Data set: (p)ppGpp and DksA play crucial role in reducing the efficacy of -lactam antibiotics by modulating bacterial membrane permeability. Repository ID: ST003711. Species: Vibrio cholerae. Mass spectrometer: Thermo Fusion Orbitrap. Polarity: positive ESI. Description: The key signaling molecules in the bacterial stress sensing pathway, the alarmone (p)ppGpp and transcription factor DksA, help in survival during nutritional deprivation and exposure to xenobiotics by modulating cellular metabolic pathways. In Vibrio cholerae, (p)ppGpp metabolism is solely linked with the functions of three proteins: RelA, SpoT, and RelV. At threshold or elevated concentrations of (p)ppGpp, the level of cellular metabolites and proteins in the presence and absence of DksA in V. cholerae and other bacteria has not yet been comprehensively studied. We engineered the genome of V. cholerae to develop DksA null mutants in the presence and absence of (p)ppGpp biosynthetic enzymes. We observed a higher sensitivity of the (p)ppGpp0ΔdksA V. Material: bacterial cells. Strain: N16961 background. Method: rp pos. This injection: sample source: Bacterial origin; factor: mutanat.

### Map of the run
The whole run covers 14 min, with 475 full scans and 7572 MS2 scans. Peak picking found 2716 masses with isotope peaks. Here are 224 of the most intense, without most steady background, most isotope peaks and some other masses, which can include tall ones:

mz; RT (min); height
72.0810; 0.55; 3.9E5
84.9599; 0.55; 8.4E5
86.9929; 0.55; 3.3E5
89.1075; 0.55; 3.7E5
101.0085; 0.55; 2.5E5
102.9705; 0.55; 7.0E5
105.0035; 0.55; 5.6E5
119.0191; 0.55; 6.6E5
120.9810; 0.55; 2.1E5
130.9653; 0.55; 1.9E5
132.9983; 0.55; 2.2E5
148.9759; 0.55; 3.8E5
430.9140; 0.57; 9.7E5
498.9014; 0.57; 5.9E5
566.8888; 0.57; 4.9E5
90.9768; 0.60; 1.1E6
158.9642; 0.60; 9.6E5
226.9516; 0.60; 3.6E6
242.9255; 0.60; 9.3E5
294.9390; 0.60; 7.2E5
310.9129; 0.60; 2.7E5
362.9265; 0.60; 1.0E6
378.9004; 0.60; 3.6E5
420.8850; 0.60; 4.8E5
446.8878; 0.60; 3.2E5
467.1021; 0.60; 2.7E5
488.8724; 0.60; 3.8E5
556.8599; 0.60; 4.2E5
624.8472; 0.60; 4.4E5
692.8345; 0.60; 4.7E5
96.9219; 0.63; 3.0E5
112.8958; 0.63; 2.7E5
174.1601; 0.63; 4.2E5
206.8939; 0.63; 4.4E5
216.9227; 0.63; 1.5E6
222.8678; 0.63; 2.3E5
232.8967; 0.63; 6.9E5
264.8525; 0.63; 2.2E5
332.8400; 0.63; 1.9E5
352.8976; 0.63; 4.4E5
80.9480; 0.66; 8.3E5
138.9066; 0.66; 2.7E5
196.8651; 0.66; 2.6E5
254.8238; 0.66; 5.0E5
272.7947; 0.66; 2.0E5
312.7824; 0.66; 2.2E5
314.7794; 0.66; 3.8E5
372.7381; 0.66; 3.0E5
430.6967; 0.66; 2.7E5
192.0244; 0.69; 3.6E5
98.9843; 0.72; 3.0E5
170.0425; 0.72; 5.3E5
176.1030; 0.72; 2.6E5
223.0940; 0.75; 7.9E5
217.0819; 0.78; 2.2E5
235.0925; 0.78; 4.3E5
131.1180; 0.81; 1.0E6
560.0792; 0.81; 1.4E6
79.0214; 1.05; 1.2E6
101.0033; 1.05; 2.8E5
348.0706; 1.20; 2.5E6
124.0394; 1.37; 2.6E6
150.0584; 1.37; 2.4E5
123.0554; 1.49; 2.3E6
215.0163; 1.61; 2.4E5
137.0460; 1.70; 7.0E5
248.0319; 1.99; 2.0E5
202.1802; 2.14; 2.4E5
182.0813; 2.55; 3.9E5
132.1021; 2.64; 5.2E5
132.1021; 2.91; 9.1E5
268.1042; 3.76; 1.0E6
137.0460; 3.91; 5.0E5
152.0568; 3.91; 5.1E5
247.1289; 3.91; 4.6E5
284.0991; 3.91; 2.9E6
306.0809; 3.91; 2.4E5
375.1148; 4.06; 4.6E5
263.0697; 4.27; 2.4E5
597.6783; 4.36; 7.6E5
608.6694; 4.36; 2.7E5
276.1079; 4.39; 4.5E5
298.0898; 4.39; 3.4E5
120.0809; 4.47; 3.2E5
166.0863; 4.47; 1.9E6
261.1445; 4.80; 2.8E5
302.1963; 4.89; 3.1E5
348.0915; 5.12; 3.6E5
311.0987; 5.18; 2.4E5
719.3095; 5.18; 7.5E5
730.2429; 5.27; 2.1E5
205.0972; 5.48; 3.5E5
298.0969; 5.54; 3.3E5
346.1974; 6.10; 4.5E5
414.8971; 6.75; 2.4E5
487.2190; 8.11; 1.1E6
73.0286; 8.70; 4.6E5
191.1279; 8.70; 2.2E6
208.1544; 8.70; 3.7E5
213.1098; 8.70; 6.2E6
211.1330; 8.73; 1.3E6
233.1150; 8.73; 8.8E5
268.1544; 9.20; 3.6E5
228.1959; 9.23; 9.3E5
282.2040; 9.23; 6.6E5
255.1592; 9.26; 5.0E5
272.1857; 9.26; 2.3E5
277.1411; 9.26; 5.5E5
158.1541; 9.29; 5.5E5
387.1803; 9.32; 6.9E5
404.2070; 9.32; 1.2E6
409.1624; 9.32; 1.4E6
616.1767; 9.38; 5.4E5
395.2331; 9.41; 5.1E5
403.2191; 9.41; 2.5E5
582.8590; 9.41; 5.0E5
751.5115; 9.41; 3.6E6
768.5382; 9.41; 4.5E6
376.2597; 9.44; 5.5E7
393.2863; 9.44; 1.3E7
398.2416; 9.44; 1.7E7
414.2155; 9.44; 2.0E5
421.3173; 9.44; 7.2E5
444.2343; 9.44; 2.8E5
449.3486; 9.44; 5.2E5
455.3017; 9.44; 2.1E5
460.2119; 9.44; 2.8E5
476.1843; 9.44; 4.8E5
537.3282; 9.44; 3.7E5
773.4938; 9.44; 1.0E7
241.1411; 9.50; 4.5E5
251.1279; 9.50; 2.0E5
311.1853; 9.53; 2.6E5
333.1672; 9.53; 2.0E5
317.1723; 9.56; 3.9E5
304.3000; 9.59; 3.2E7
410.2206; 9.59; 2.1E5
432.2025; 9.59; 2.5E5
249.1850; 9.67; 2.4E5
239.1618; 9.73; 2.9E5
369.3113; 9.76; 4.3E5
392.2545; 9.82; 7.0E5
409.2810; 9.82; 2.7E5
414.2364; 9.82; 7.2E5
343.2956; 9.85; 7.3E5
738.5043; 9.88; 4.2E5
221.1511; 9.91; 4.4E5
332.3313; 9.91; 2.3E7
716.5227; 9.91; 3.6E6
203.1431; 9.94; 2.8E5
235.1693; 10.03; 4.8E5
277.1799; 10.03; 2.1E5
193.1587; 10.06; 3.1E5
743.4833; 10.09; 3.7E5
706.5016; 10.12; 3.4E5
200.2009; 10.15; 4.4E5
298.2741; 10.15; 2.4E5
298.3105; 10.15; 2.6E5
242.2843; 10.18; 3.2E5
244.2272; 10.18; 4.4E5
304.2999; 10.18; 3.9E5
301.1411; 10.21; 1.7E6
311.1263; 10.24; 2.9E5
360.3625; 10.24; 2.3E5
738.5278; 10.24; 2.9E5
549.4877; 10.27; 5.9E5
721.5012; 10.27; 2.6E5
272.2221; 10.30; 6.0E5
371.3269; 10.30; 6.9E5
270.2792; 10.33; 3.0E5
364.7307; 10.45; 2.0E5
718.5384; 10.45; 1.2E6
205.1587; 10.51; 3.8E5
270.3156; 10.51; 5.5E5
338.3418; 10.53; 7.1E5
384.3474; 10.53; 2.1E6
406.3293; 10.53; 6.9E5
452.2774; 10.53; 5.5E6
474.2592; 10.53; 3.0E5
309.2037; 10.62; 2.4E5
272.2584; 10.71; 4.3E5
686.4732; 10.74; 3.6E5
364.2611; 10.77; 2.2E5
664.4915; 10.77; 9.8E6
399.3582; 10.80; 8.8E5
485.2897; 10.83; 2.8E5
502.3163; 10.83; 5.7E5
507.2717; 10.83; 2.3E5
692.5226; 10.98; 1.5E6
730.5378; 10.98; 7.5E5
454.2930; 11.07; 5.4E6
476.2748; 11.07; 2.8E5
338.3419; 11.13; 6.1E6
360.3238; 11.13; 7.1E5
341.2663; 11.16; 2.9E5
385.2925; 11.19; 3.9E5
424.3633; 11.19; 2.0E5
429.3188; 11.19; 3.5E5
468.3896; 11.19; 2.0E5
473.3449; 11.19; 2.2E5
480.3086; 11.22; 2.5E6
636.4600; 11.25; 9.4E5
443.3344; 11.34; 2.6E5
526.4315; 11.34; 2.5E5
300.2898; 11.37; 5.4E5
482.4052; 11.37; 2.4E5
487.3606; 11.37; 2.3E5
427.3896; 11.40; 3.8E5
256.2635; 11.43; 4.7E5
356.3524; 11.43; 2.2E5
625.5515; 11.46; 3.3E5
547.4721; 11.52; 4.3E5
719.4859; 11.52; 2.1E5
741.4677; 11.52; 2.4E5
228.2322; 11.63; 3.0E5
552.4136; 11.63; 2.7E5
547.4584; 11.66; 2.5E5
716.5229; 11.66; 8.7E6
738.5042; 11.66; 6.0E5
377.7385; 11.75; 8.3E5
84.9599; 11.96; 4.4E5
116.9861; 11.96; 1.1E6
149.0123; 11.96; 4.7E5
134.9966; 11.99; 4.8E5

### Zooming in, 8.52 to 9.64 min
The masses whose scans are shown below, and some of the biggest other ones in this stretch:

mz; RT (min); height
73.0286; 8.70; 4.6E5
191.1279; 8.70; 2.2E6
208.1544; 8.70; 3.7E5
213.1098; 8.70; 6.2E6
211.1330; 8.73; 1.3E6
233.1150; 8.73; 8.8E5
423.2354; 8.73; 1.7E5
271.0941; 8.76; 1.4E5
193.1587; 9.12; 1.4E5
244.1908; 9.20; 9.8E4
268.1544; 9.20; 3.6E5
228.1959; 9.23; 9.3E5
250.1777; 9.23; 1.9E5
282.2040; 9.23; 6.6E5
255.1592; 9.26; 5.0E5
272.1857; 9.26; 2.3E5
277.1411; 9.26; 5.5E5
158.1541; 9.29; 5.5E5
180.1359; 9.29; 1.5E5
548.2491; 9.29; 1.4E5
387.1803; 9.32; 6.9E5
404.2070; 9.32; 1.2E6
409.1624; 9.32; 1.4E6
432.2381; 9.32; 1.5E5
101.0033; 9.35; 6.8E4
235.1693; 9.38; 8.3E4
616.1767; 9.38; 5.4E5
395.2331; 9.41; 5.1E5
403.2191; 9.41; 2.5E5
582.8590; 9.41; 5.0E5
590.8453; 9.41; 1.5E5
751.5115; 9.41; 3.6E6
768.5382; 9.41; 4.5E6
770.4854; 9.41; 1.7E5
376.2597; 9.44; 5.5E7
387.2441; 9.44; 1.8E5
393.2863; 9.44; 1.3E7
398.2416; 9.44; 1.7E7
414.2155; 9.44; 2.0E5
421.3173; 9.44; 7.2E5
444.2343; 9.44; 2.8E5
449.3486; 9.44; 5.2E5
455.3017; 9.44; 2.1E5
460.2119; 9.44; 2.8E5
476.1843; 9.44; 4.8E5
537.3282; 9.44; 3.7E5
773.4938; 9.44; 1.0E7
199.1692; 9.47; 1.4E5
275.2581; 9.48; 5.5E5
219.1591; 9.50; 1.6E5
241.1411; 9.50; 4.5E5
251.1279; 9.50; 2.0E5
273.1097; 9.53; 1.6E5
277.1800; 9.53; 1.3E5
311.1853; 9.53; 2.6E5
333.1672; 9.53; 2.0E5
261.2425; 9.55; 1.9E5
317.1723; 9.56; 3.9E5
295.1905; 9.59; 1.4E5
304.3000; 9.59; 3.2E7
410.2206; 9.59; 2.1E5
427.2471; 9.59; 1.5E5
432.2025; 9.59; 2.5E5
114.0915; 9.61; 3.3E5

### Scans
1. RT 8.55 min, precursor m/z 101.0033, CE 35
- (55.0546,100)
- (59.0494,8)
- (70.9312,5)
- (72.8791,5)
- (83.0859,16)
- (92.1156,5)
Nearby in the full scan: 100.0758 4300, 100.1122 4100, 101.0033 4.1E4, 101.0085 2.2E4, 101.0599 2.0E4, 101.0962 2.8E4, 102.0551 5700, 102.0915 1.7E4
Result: The ion is C2H6NaOS+. This ion alone may not settle the call. Much of the strong signal is not assigned to this ion. The spectrum may be mixed.

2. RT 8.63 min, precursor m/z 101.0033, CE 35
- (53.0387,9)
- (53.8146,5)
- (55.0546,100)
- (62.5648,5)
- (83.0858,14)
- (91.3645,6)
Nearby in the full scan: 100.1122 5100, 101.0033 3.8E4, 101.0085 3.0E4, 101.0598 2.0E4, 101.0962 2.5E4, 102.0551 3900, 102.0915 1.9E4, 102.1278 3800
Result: The ion is C2H6NaOS+. This ion alone may not settle the call. Much of the strong signal is not assigned to this ion. The spectrum may be mixed.

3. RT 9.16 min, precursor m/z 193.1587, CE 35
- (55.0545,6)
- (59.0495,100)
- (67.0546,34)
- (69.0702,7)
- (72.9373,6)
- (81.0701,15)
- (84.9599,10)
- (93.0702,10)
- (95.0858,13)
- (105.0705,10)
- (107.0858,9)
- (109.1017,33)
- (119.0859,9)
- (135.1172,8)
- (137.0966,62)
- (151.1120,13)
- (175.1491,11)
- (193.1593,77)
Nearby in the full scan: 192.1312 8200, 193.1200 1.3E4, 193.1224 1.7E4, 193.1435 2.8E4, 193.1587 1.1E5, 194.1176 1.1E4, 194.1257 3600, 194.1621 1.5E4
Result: The ion is C13H21O+. (p = 1.00).
Assigned peaks: 55.0545 C4H7+ loss of C9H14O; 59.0495 C3H7O+ loss of C10H14; 67.0546 C5H7+ loss of C8H14O; 69.0702 C5H9+ loss of C8H12O; 81.0701 C6H9+ loss of C7H12O; 93.0702 C7H9+ loss of C6H12O; 95.0858 C7H11+ loss of C6H10O; 105.0705 C8H9+ loss of C5H12O; 107.0858 C8H11+ loss of C5H10O; 109.1017 C8H13+ loss of C5H8O; 119.0859 C9H11+ loss of C4H10O; 135.1172 C10H15+ loss of C3H6O; 137.0966 C9H13O+ loss of C4H8; 151.1120 C10H15O+ loss of C3H6; 175.1491 C13H19+ loss of H2O; 193.1593 C13H21O+ (precursor)

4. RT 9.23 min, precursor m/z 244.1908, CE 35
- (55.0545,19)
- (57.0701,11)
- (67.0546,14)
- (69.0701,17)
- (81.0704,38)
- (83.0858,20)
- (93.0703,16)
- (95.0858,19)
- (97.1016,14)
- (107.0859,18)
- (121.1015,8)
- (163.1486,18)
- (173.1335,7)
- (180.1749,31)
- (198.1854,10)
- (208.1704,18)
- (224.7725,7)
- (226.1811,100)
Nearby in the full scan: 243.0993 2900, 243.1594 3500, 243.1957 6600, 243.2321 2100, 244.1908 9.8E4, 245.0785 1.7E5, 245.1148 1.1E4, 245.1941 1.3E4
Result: Likely formula C13H25NO3 ([M+H]+, ion C13H26NO3+). (p = 0.96). Class: Fatty Acyls.
Chance of each structure for C13H25NO3 [M+H]+: 13-amino-13-oxotridecanoic acid, NC(=O)CCCCCCCCCCCC(=O)O (in silico) (21%); something else (79%)
Assigned peaks: 55.0545 C4H7+ loss of C9H19NO3; 57.0701 C4H9+ loss of C9H17NO3; 67.0546 C5H7+ loss of C8H19NO3; 69.0701 C5H9+ loss of C8H17NO3; 81.0704 C6H9+ loss of C7H17NO3; 83.0858 C6H11+ loss of C7H15NO3; 93.0703 C7H9+; 95.0858 C7H11+ loss of C6H15NO3; 97.1016 C7H13+ loss of C6H13NO3; 107.0859 C8H11+; 121.1015 C9H13+; 163.1486 C12H19+; 173.1335 C13H17+; 180.1749 C12H22N+ loss of CH2O2 + H2O; 198.1854 C12H24NO+ loss of CH2O2; 208.1704 C13H22NO+ loss of 2 H2O; 226.1811 C13H24NO2+ loss of H2O

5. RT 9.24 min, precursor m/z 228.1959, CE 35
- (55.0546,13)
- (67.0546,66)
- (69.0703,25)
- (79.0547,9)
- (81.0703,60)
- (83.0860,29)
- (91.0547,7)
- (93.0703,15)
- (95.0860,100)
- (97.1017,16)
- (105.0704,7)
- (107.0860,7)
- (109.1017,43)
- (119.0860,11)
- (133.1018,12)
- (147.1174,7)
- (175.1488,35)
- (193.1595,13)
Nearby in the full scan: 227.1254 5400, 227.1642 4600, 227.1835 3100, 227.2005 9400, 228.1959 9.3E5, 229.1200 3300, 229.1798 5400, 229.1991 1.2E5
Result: The ion is C13H26NO2+. (p = 1.00).
Assigned peaks: 55.0546 C4H7+ loss of C9H19NO2; 67.0546 C5H7+ loss of C8H19NO2; 69.0703 C5H9+ loss of C8H17NO2; 79.0547 C6H7+; 81.0703 C6H9+ loss of C7H17NO2; 83.0860 C6H11+ loss of C7H15NO2; 91.0547 C7H7+; 93.0703 C7H9+; 95.0860 C7H11+ loss of C6H15NO2; 97.1017 C7H13+ loss of C6H13NO2; 105.0704 C8H9+; 107.0860 C8H11+; 109.1017 C8H13+ loss of C5H13NO2; 119.0860 C9H11+; 133.1018 C10H13+; 147.1174 C11H15+; 175.1488 C13H19+ loss of 2 H2O + NH3; 193.1595 C13H21O+ loss of H2O + NH3

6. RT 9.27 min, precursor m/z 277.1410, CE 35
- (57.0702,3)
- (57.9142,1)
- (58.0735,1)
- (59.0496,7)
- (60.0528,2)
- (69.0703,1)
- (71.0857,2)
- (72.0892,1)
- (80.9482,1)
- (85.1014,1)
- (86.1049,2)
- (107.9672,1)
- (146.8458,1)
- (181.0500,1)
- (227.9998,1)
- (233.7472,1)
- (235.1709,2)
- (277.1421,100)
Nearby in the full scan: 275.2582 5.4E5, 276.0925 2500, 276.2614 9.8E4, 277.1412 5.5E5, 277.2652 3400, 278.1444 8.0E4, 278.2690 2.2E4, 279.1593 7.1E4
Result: The ion is C14H22NaO4+. This ion alone may not settle the call. (p = 0.92).
Assigned peaks: 57.0702 C4H9+; 59.0496 C3H7O+; 69.0703 C5H9+; 71.0857 C5H11+; 85.1014 C6H13+ loss of C8H9NaO4; 277.1421 C14H22NaO4+ (precursor)

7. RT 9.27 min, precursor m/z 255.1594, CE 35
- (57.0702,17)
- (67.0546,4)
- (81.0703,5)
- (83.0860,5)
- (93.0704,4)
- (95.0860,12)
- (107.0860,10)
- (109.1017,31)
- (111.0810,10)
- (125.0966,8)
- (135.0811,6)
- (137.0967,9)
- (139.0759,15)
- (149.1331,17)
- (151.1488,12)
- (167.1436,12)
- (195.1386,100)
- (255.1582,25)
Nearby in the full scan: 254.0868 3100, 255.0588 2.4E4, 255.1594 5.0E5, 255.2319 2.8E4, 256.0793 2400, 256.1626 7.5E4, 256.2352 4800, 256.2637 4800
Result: Appears at about the same time as scan 6, and together they fit one molecule, C14H22O4, as [M+Na]+ there and [M+H]+ here. The ion is then C14H23O4+.
Assigned peaks: 57.0702 C4H9+ loss of C10H14O4; 67.0546 C5H7+ loss of C9H16O4; 81.0703 C6H9+ loss of C8H14O4; 83.0860 C6H11+ loss of C8H12O4; 93.0704 C7H9+ loss of C7H14O4; 95.0860 C7H11+ loss of C7H12O4; 107.0860 C8H11+ loss of C6H12O4; 109.1017 C8H13+ loss of C6H10O4; 111.0810 C7H11O+ loss of C7H12O3; 125.0966 C8H13O+ loss of C6H10O3; 135.0811 C9H11O+ loss of C5H12O3; 137.0967 C9H13O+ loss of C5H10O3; 139.0759 C8H11O2+ loss of C6H12O2; 149.1331 C11H17+ loss of C3H6O4; 151.1488 C11H19+ loss of C3H4O4; 167.1436 C11H19O+ loss of C3H4O3; 195.1386 C12H19O2+ loss of C2H4O2; 255.1582 C14H23O4+ (precursor)

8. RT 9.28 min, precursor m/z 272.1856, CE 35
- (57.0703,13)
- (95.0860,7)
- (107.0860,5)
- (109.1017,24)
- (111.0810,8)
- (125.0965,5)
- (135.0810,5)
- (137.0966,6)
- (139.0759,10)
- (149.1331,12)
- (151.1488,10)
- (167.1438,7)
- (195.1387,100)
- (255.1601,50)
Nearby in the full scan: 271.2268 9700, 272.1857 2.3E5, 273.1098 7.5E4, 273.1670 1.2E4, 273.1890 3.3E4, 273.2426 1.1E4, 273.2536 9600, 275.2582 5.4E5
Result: Appears at about the same time as scan 6, and together they fit one molecule, C14H22O4, as [M+Na]+ there and [M+NH4]+ here. That would make the ion C14H26NO4+.
Assigned peaks: 57.0703 C4H9+; 95.0860 C7H11+ loss of C7H15NO4; 107.0860 C8H11+ loss of C6H15NO4; 109.1017 C8H13+ loss of C6H13NO4; 111.0810 C7H11O+ loss of C7H15NO3; 125.0965 C8H13O+ loss of C6H13NO3; 135.0810 C9H11O+; 137.0966 C9H13O+ loss of C5H13NO3; 139.0759 C8H11O2+ loss of C6H15NO2; 149.1331 C11H17+ loss of C3H9NO4; 151.1488 C11H19+ loss of C3H7NO4; 167.1438 C11H19O+ loss of C3H7NO3; 195.1387 C12H19O2+ loss of C2H7NO2; 255.1601 C14H23O4+ loss of NH3

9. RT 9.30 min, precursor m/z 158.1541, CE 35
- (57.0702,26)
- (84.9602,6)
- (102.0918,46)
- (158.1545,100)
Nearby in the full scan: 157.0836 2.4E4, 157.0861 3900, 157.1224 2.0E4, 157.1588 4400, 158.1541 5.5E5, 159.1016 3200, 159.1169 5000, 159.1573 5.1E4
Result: Likely formula C9H19NO ([M+H]+, ion C9H20NO+). (p = 0.96).
Assigned peaks: 57.0702 C4H9+ loss of C5H11NO; 102.0918 C5H12NO+ loss of C4H8; 158.1545 C9H20NO+ (precursor)

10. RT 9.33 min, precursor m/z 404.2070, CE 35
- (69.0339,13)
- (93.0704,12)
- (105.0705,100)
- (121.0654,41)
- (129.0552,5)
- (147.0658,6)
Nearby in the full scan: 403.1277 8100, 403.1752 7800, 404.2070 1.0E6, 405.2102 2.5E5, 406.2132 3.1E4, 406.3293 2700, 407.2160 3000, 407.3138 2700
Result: Likely formula C22H26O6 ([M+NH4]+, ion C22H30NO6+). (p = 0.98).
Chance of each structure for C22H26O6 [M+NH4]+: Cc1ccc(C2OC3COC(c4ccc(C)cc4)OC3C(C(O)CO)O2)cc1 (47%); Cc1ccc(C2OCC(C(O)C(O)C3COC(c4ccc(C)cc4)O3)O2)cc1 (9%); Cc1ccccc1C1OC2COC(c3ccccc3C)OC2C(C(O)CO)O1 (4%); Cc1ccc(C2OCC(C3OC(c4ccc(C)cc4)OC3C(O)CO)O2)cc1 (3%); something else (37%)
Assigned peaks: 69.0339 C4H5O+; 93.0704 C7H9+; 105.0705 C8H9+; 121.0654 C8H9O+; 129.0552 C6H9O3+; 147.0658 C6H11O4+

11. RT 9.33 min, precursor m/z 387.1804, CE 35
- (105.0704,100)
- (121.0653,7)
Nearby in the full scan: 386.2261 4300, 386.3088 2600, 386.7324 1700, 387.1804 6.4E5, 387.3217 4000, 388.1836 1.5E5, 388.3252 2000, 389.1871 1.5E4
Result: Appears at about the same time as scan 10, and the two masses fit one molecule, C22H26O6, as [M+NH4]+ there and [M+H]+ here. That would make the ion C22H27O6+.
Assigned peaks: 105.0704 C8H9+; 121.0653 C8H9O+

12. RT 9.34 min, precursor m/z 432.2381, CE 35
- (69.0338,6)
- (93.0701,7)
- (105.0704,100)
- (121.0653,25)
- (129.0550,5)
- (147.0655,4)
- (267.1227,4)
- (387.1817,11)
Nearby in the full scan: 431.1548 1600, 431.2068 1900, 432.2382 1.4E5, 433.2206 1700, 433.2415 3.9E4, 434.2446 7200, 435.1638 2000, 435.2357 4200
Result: Ion formula probably C24H34NO6+. (p = 0.85).
Assigned peaks: 69.0338 C4H5O+; 93.0701 C7H9+; 105.0704 C8H9+; 121.0653 C8H9O+; 129.0550 C6H9O3+; 147.0655 C6H11O4+; 387.1817 C22H27O6+ loss of C2H7N

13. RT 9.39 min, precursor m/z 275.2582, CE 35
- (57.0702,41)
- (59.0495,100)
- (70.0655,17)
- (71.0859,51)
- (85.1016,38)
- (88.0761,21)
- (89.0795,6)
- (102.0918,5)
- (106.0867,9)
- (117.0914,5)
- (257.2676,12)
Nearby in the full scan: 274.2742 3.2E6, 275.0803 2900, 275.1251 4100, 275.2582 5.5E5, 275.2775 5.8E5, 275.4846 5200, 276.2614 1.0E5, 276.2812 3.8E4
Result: By mass alone: 85.1016 C6H13+, 71.0859 C5H11+, 70.0655 C4H8N+, 59.0495 C3H7O+, 57.0702 C4H9+. Possible markers: 70.0655 (proline immonium). Formula: undetermined. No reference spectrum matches. The spectrum may be mixed.

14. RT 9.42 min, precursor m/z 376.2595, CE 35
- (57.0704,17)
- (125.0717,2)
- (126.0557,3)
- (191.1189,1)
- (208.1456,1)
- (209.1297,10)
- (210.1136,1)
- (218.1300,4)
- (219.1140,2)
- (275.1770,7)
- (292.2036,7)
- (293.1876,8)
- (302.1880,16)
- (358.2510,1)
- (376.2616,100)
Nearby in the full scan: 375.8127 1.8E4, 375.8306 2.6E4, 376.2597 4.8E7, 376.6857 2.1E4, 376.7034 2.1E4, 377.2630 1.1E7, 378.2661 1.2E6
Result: The ion is C21H34N3O3+. (p = 0.97). Class: Benzene and substituted derivatives.
Assigned peaks: 57.0704 C4H9+; 125.0717 C6H9N2O+; 126.0557 C6H8NO2+; 191.1189 C11H15N2O+ loss of C10H19NO2; 208.1456 C11H18N3O+ loss of C10H16O2; 209.1297 C11H17N2O2+ loss of C10H17NO; 210.1136 C11H16NO3+ loss of C10H18N2; 218.1300 C12H16N3O+ loss of C9H18O2; 219.1140 C12H15N2O2+ loss of C9H19NO; 275.1770 C16H23N2O2+ loss of C5H11NO; 292.2036 C16H26N3O2+ loss of C5H8O; 293.1876 C16H25N2O3+ loss of C5H9N; 302.1880 C17H24N3O2+ loss of C4H10O; 358.2510 C21H32N3O2+ loss of H2O; 376.2616 C21H34N3O3+ (precursor)

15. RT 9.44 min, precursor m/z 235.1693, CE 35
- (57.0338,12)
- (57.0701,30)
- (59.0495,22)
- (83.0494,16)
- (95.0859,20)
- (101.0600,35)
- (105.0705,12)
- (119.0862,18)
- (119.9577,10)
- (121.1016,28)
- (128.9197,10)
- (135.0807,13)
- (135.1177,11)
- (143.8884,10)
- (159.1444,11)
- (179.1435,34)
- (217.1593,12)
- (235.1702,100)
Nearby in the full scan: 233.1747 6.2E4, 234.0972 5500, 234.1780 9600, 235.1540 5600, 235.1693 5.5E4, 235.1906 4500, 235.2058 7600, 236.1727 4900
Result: The ion is C15H23O2+. (p = 0.99).
Assigned peaks: 57.0338 C3H5O+ loss of C12H18O; 57.0701 C4H9+ loss of C11H14O2; 59.0495 C3H7O+ loss of C12H16O; 83.0494 C5H7O+ loss of C10H16O; 95.0859 C7H11+ loss of C8H12O2; 101.0600 C5H9O2+ loss of C10H14; 105.0705 C8H9+ loss of C7H14O2; 119.0862 C9H11+ loss of C6H12O2; 121.1016 C9H13+ loss of C6H10O2; 135.0807 C9H11O+ loss of C6H12O; 135.1177 C10H15+ loss of C5H8O2; 179.1435 C12H19O+ loss of C3H4O; 217.1593 C15H21O+ loss of H2O; 235.1702 C15H23O2+ (precursor)

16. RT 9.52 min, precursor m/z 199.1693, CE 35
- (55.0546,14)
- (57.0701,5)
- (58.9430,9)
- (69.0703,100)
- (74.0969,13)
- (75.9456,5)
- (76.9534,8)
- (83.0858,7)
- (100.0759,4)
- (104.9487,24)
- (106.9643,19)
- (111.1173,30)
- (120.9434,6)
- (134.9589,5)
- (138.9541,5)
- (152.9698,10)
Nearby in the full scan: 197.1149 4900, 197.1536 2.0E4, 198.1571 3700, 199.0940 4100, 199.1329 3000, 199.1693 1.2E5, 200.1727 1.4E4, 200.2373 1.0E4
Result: The ion is C12H23O2+. (p = 1.00).
Assigned peaks: 55.0546 C4H7+ loss of C8H16O2; 57.0701 C4H9+ loss of C8H14O2; 69.0703 C5H9+ loss of C7H14O2; 83.0858 C6H11+ loss of C6H12O2; 111.1173 C8H15+ loss of C4H8O2

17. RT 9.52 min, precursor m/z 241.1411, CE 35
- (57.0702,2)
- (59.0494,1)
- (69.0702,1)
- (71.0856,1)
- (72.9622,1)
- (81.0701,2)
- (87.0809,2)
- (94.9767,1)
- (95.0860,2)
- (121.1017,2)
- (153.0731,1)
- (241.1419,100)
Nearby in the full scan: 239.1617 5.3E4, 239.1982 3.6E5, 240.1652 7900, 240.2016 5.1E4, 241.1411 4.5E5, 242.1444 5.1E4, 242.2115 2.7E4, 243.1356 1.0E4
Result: Likely formula C11H22O4 ([M+Na]+, ion C11H22NaO4+). This ion alone may not settle the call. (p = 0.92).
Assigned peaks: 57.0702 C4H9+ loss of C7H13NaO4; 59.0494 C3H7O+ loss of C8H15NaO3; 69.0702 C5H9+ loss of C6H13NaO4; 71.0856 C5H11+ loss of C6H11NaO4; 81.0701 C6H9+; 87.0809 C5H11O+ loss of C6H11NaO3; 95.0860 C7H11+; 121.1017 C9H13+; 241.1419 C11H22NaO4+ (precursor)

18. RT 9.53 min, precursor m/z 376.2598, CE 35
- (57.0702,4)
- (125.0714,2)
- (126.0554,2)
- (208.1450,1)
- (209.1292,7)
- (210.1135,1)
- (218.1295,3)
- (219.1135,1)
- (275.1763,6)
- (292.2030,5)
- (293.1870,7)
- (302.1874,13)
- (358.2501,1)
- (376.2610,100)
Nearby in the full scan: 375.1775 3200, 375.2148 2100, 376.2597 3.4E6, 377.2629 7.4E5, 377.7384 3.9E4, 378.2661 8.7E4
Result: The ion is C21H34N3O3+. (p = 0.94). Class: Benzene and substituted derivatives.
Assigned peaks: 57.0702 C4H9+; 125.0714 C6H9N2O+; 126.0554 C6H8NO2+; 208.1450 C11H18N3O+ loss of C10H16O2; 209.1292 C11H17N2O2+ loss of C10H17NO; 210.1135 C11H16NO3+ loss of C10H18N2; 218.1295 C12H16N3O+ loss of C9H18O2; 219.1135 C12H15N2O2+ loss of C9H19NO; 275.1763 C16H23N2O2+ loss of C5H11NO; 292.2030 C16H26N3O2+ loss of C5H8O; 293.1870 C16H25N2O3+ loss of C5H9N; 302.1874 C17H24N3O2+ loss of C4H10O; 358.2501 C21H32N3O2+ loss of H2O; 376.2610 C21H34N3O3+ (precursor)

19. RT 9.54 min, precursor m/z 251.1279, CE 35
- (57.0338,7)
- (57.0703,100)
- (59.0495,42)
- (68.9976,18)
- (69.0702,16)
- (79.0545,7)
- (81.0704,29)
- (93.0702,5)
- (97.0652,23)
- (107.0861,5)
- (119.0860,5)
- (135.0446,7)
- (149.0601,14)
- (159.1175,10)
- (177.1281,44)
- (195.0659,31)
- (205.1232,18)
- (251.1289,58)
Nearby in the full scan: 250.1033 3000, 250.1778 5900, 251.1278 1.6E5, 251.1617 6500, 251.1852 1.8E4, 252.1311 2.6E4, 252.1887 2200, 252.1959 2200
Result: Likely formula C14H18O4 ([M+H]+, ion C14H19O4+). (p = 0.97).
Chance of each structure for C14H18O4 [M+H]+: 3,6-ditert-butylfuro[3,2-b]furan-2,5-dione, CC(C)(C)C1=C2OC(=O)C(C(C)(C)C)=C2OC1=O (23%); 1,4-ditert-butylfuro[3,4-c]furan-3,6-dione, CC(C)(C)C1=C2C(=O)OC(C(C)(C)C)=C2C(=O)O1 (9%); something else (68%)
Assigned peaks: 57.0338 C3H5O+ loss of C11H14O3; 57.0703 C4H9+ loss of C10H10O4; 59.0495 C3H7O+ loss of C11H12O3; 68.9976 C3HO2+ loss of C11H18O2; 69.0702 C5H9+ loss of C9H10O4; 79.0545 C6H7+ loss of C8H12O4; 81.0704 C6H9+ loss of C8H10O4; 93.0702 C7H9+ loss of C7H10O4; 97.0652 C6H9O+ loss of C8H10O3; 107.0861 C8H11+ loss of C6H8O4; 119.0860 C9H11+ loss of C5H8O4; 135.0446 C8H7O2+ loss of C6H12O2; 149.0601 C9H9O2+ loss of C5H10O2; 159.1175 C12H15+ loss of C2H4O4; 177.1281 C12H17O+ loss of C2H2O3; 195.0659 C10H11O4+ loss of C4H8; 205.1232 C13H17O2+ loss of CH2O2; 251.1289 C14H19O4+ (precursor)

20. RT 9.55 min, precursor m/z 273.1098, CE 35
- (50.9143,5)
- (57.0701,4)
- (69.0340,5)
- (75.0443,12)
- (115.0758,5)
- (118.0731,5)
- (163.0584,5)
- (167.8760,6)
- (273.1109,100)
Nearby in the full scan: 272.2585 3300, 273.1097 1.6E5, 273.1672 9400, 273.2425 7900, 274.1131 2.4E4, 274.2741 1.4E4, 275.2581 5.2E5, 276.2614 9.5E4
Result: Appears at about the same time as scan 19, and the two masses fit one molecule, C14H18O4, as [M+H]+ there and [M+Na]+ here. So this ion is probably C14H18NaO4+.
Assigned peaks: 57.0701 C4H9+; 69.0340 C4H5O+; 75.0443 C3H7O2+ loss of C11H11NaO2; 115.0758 C6H11O2+ loss of C8H7NaO2; 273.1109 C14H18NaO4+ (precursor)

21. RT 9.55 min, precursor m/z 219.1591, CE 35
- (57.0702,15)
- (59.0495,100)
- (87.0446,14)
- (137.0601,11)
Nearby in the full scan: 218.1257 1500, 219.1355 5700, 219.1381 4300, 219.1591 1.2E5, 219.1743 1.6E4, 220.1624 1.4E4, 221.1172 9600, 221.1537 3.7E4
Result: Comes out with scan 17, and the two masses fit one molecule, C11H22O4, as [M+Na]+ there and [M+H]+ here. That would make the ion C11H23O4+.
Assigned peaks: 57.0702 C4H9+ loss of C7H14O4; 59.0495 C3H7O+ loss of C8H16O3; 87.0446 C4H7O2+ loss of C7H16O2

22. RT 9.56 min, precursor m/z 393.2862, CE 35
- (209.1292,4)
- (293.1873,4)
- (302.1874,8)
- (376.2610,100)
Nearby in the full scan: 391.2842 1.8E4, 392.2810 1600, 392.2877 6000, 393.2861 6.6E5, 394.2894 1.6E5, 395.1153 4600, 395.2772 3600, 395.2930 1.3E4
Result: Elutes with scan 14, and the two masses fit one molecule, C21H33N3O3, as [M+H]+ there and [M+NH4]+ here. [M+NH4]+ of C21H33N3O3; best candidate, uncertain: CC(C)(C)C(=O)Nc1cc(NC(=O)C(C)(C)C)cc(NC(=O)C(C)(C)C)c1. (p = 0.66). Class: Benzene and substituted derivatives.
Chance of each structure for C21H33N3O3 [M+NH4]+: CC(C)(C)C(=O)Nc1cc(NC(=O)C(C)(C)C)cc(NC(=O)C(C)(C)C)c1 (66%); N-[3,5-bis(2-methylbutanoylamino)phenyl]-2-methylbutanamide, CCC(C)C(=O)Nc1cc(NC(=O)C(C)CC)cc(NC(=O)C(C)CC)c1 (5%); something else (29%)
Assigned peaks: 209.1292 C11H17N2O2+ loss of C10H20N2O; 293.1873 C16H25N2O3+ loss of C5H12N2; 376.2610 C21H34N3O3+ loss of NH3

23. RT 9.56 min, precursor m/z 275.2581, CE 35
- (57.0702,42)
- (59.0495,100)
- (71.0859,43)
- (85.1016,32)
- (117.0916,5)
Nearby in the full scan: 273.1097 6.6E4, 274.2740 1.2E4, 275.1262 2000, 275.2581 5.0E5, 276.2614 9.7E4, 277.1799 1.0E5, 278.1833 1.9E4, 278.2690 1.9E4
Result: Likely formula C16H34O3 ([M+H]+, ion C16H35O3+). (p = 0.99).
Chance of each structure for C16H34O3 [M+H]+: 1-(1-decoxypropan-2-yloxy)propan-2-ol, CCCCCCCCCCOCC(C)OCC(C)O (11%); CC(C)CCCC(C)CCOCC(C)OCC(C)O (in silico) (8%); something else (81%)
Assigned peaks: 57.0702 C4H9+; 59.0495 C3H7O+; 71.0859 C5H11+; 85.1016 C6H13+ loss of C10H22O3; 117.0916 C6H13O2+ loss of C10H22O

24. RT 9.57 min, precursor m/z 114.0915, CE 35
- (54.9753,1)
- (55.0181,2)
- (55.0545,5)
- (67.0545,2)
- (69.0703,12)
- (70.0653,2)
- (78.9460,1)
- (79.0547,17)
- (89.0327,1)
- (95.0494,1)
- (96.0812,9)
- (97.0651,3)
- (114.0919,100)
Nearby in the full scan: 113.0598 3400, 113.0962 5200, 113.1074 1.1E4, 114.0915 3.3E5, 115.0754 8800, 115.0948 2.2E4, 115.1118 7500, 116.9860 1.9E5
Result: The ion is C6H12NO+. (p = 1.00).
Assigned peaks: 55.0181 C3H3O+ loss of C3H9N; 55.0545 C4H7+ loss of C2H5NO; 67.0545 C5H7+ loss of CH5NO; 69.0703 C5H9+ loss of CH3NO; 70.0653 C4H8N+ loss of C2H4O; 79.0547 C6H7+ loss of H2O + NH3; 96.0812 C6H10N+ loss of H2O; 97.0651 C6H9O+ loss of NH3; 114.0919 C6H12NO+ (precursor)

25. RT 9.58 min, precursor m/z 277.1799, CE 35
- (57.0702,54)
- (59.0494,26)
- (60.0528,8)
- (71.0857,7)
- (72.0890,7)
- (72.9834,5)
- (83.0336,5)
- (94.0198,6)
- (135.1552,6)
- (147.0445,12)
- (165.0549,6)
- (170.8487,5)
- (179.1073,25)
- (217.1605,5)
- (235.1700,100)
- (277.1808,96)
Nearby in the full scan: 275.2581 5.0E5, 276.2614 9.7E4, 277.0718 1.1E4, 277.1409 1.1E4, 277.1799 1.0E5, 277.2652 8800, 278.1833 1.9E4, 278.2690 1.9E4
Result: The ion is C17H25O3+. (p = 0.99).
Assigned peaks: 57.0702 C4H9+; 59.0494 C3H7O+; 71.0857 C5H11+; 147.0445 C9H7O2+ loss of C8H18O; 165.0549 C9H9O3+ loss of C8H16; 179.1073 C11H15O2+ loss of C6H10O; 217.1605 C15H21O+ loss of C2H4O2; 235.1700 C15H23O2+ loss of C2H2O; 277.1808 C17H25O3+ (precursor)

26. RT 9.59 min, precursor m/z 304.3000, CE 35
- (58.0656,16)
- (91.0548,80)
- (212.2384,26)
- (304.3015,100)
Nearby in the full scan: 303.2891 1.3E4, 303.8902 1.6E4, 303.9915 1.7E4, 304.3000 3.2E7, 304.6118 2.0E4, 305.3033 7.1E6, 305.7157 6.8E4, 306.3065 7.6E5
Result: Benzododecinium, CCCCCCCCCCCC[N+](C)(C)Cc1ccccc1 or a close isomer (C21H38N, [M]+). (p = 0.97). Class: Benzene and substituted derivatives.
Assigned peaks: 58.0656 C3H8N+; 91.0548 C7H7+; 212.2384 C14H30N+ loss of C7H8; 304.3015 C21H38N+ (precursor)

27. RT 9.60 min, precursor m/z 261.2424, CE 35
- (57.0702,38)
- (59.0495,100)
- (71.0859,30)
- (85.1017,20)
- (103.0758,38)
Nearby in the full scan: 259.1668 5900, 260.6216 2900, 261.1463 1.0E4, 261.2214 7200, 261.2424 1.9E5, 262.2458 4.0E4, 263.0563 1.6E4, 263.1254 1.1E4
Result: Likely formula C15H32O3 ([M+H]+, ion C15H33O3+). (p = 0.97). Class: Organooxygen compounds.
Chance of each structure for C15H32O3 [M+H]+: 1-[2-(2-methoxyethoxy)ethoxy]decane, CCCCCCCCCCOCCOCCOC (45%); something else (55%)
Assigned peaks: 57.0702 C4H9+; 59.0495 C3H7O+; 71.0859 C5H11+ loss of C10H22O3; 85.1017 C6H13+ loss of C9H20O3; 103.0758 C5H11O2+ loss of C10H22O

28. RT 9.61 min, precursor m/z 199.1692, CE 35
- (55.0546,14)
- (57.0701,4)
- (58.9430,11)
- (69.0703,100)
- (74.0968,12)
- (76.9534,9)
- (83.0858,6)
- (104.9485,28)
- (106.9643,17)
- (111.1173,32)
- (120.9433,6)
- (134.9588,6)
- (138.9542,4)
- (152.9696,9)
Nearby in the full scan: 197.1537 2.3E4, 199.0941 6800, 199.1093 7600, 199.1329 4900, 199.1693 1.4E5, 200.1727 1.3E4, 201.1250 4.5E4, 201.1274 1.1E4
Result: The ion is C12H23O2+. (p = 1.00).
Assigned peaks: 55.0546 C4H7+ loss of C8H16O2; 57.0701 C4H9+ loss of C8H14O2; 69.0703 C5H9+ loss of C7H14O2; 83.0858 C6H11+ loss of C6H12O2; 111.1173 C8H15+ loss of C4H8O2

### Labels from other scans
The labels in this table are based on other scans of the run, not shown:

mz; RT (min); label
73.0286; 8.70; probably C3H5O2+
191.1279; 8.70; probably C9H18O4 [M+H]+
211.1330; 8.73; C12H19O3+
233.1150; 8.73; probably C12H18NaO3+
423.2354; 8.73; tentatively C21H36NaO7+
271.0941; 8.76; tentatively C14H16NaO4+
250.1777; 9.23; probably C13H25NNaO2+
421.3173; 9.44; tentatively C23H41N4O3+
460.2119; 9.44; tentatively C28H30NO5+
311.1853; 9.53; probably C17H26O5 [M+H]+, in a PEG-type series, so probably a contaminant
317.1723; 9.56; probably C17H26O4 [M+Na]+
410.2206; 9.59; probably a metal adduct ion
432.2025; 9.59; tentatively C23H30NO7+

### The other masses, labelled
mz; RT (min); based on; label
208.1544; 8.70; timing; probably [M+NH4]+ of the molecule that gives 191.1279 (C9H18O4)
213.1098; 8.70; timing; probably [M+Na]+ of the molecule that gives 191.1279 (C9H18O4)
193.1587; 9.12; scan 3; C13H21O+
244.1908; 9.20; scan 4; probably C13H25NO3 [M+H]+
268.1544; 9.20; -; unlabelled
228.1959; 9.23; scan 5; C13H26NO2+
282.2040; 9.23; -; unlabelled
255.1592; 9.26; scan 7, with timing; probably [M+H]+ of the molecule that gives 277.1411 (C14H22O4)
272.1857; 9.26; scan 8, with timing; probably [M+NH4]+ of the molecule that gives 277.1411 (C14H22O4)
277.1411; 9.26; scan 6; probably C14H22NaO4+, which with 255.1592 and 272.1857 fits [M+Na]+ of C14H22O4
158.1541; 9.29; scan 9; probably C9H19NO [M+H]+
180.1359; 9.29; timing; probably [M+Na]+ of the molecule that gives 158.1541 (C9H19NO)
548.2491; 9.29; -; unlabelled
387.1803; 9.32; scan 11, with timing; probably [M+H]+ of the molecule that gives 404.2070 (C22H26O6)
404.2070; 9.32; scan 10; probably C22H26O6 [M+NH4]+
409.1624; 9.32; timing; probably [M+Na]+ of the molecule that gives 404.2070 (C22H26O6)
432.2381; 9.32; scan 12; tentatively C24H34NO6+
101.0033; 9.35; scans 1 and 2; probably C2H6NaOS+ (the spectrum may be mixed)
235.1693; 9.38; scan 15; C15H23O2+
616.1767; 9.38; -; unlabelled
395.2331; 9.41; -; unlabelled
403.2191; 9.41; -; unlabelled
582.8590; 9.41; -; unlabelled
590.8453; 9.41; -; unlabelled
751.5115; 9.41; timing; probably [2M+H]+ of the molecule that gives 393.2863 (C21H33N3O3), usually a lab contaminant
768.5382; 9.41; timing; probably [2M+NH4]+ of the molecule that gives 393.2863 (C21H33N3O3), usually a lab contaminant
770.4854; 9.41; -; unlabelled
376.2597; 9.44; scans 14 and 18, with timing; probably [M+H]+ of the molecule that gives 393.2863 (C21H33N3O3), usually a lab contaminant
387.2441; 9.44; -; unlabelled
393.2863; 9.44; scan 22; tentatively CC(C)(C)C(=O)Nc1cc(NC(=O)C(C)(C)C)cc(NC(=O)C(C)(C)C)c1, C21H33N3O3 [M+NH4]+, usually a lab contaminant
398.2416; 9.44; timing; probably [M+Na]+ of the molecule that gives 393.2863 (C21H33N3O3), usually a lab contaminant
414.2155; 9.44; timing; probably [M+K]+ of the molecule that gives 393.2863 (C21H33N3O3), usually a lab contaminant
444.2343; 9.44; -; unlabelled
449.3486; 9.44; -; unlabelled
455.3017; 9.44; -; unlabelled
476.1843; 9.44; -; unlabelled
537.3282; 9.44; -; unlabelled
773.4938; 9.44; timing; probably [2M+Na]+ of the molecule that gives 393.2863 (C21H33N3O3), usually a lab contaminant
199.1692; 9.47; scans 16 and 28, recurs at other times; C12H23O2+ (perhaps background, or a peak's tail)
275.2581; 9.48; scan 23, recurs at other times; probably C16H34O3 [M+H]+ (perhaps background, or a peak's tail)
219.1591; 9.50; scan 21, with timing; probably [M+H]+ of the molecule that gives 241.1411 (C11H22O4)
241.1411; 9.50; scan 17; probably C11H22O4 [M+Na]+
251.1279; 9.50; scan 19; probably C14H18O4 [M+H]+
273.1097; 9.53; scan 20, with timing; probably [M+Na]+ of the molecule that gives 251.1279 (C14H18O4)
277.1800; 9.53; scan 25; C17H25O3+
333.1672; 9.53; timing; probably [M+Na]+ of the molecule that gives 311.1853 (C17H26O5), in a PEG-type series, so probably a contaminant
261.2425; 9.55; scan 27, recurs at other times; probably C15H32O3 [M+H]+ (perhaps background, or a peak's tail)
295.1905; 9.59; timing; probably [M+H]+ of the molecule that gives 317.1723 (C17H26O4)
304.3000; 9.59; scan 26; Benzododecinium or an isomer, C21H38N [M]+, usually a lab contaminant
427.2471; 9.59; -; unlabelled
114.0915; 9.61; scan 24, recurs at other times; C6H12NO+ (perhaps background, or a peak's tail)

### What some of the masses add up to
- At 8.70 min, 3 masses probably come from one molecule, C9H18O4: 191.1279 [M+H]+, 213.1098 [M+Na]+ and 208.1544 [M+NH4]+.
- At 9.26 min, 3 masses probably come from one molecule, C14H22O4: 277.1411 [M+Na]+, 255.1592 [M+H]+ and 272.1857 [M+NH4]+.
- At 9.29 min, 2 masses probably come from one molecule, C9H19NO: 158.1541 [M+H]+ and 180.1359 [M+Na]+.
- At 9.32 min, 3 masses probably come from one molecule, C22H26O6: 404.2070 [M+NH4]+, 387.1803 [M+H]+ and 409.1624 [M+Na]+.
- At 9.44 min, 7 masses probably come from one molecule, tentatively CC(C)(C)C(=O)Nc1cc(NC(=O)C(C)(C)C)cc(NC(=O)C(C)(C)C)c1 (C21H33N3O3), usually a lab contaminant: 393.2863 [M+NH4]+, 376.2597 [M+H]+, 398.2416 [M+Na]+, 414.2155 [M+K]+, 751.5115 [2M+H]+, 773.4938 [2M+Na]+ and 768.5382 [2M+NH4]+.
- At 9.50 min, 2 masses probably come from one molecule, C11H22O4: 241.1411 [M+Na]+ and 219.1591 [M+H]+.
- At 9.50 min, 2 masses probably come from one molecule, C14H18O4: 251.1279 [M+H]+ and 273.1097 [M+Na]+.
- At 9.53 min, 2 masses probably come from one molecule, C17H26O5, in a PEG-type series, so probably a contaminant: 311.1853 [M+H]+ and 333.1672 [M+Na]+.
- At 9.56 min, 2 masses probably come from one molecule, C17H26O4: 317.1723 [M+Na]+ and 295.1905 [M+H]+.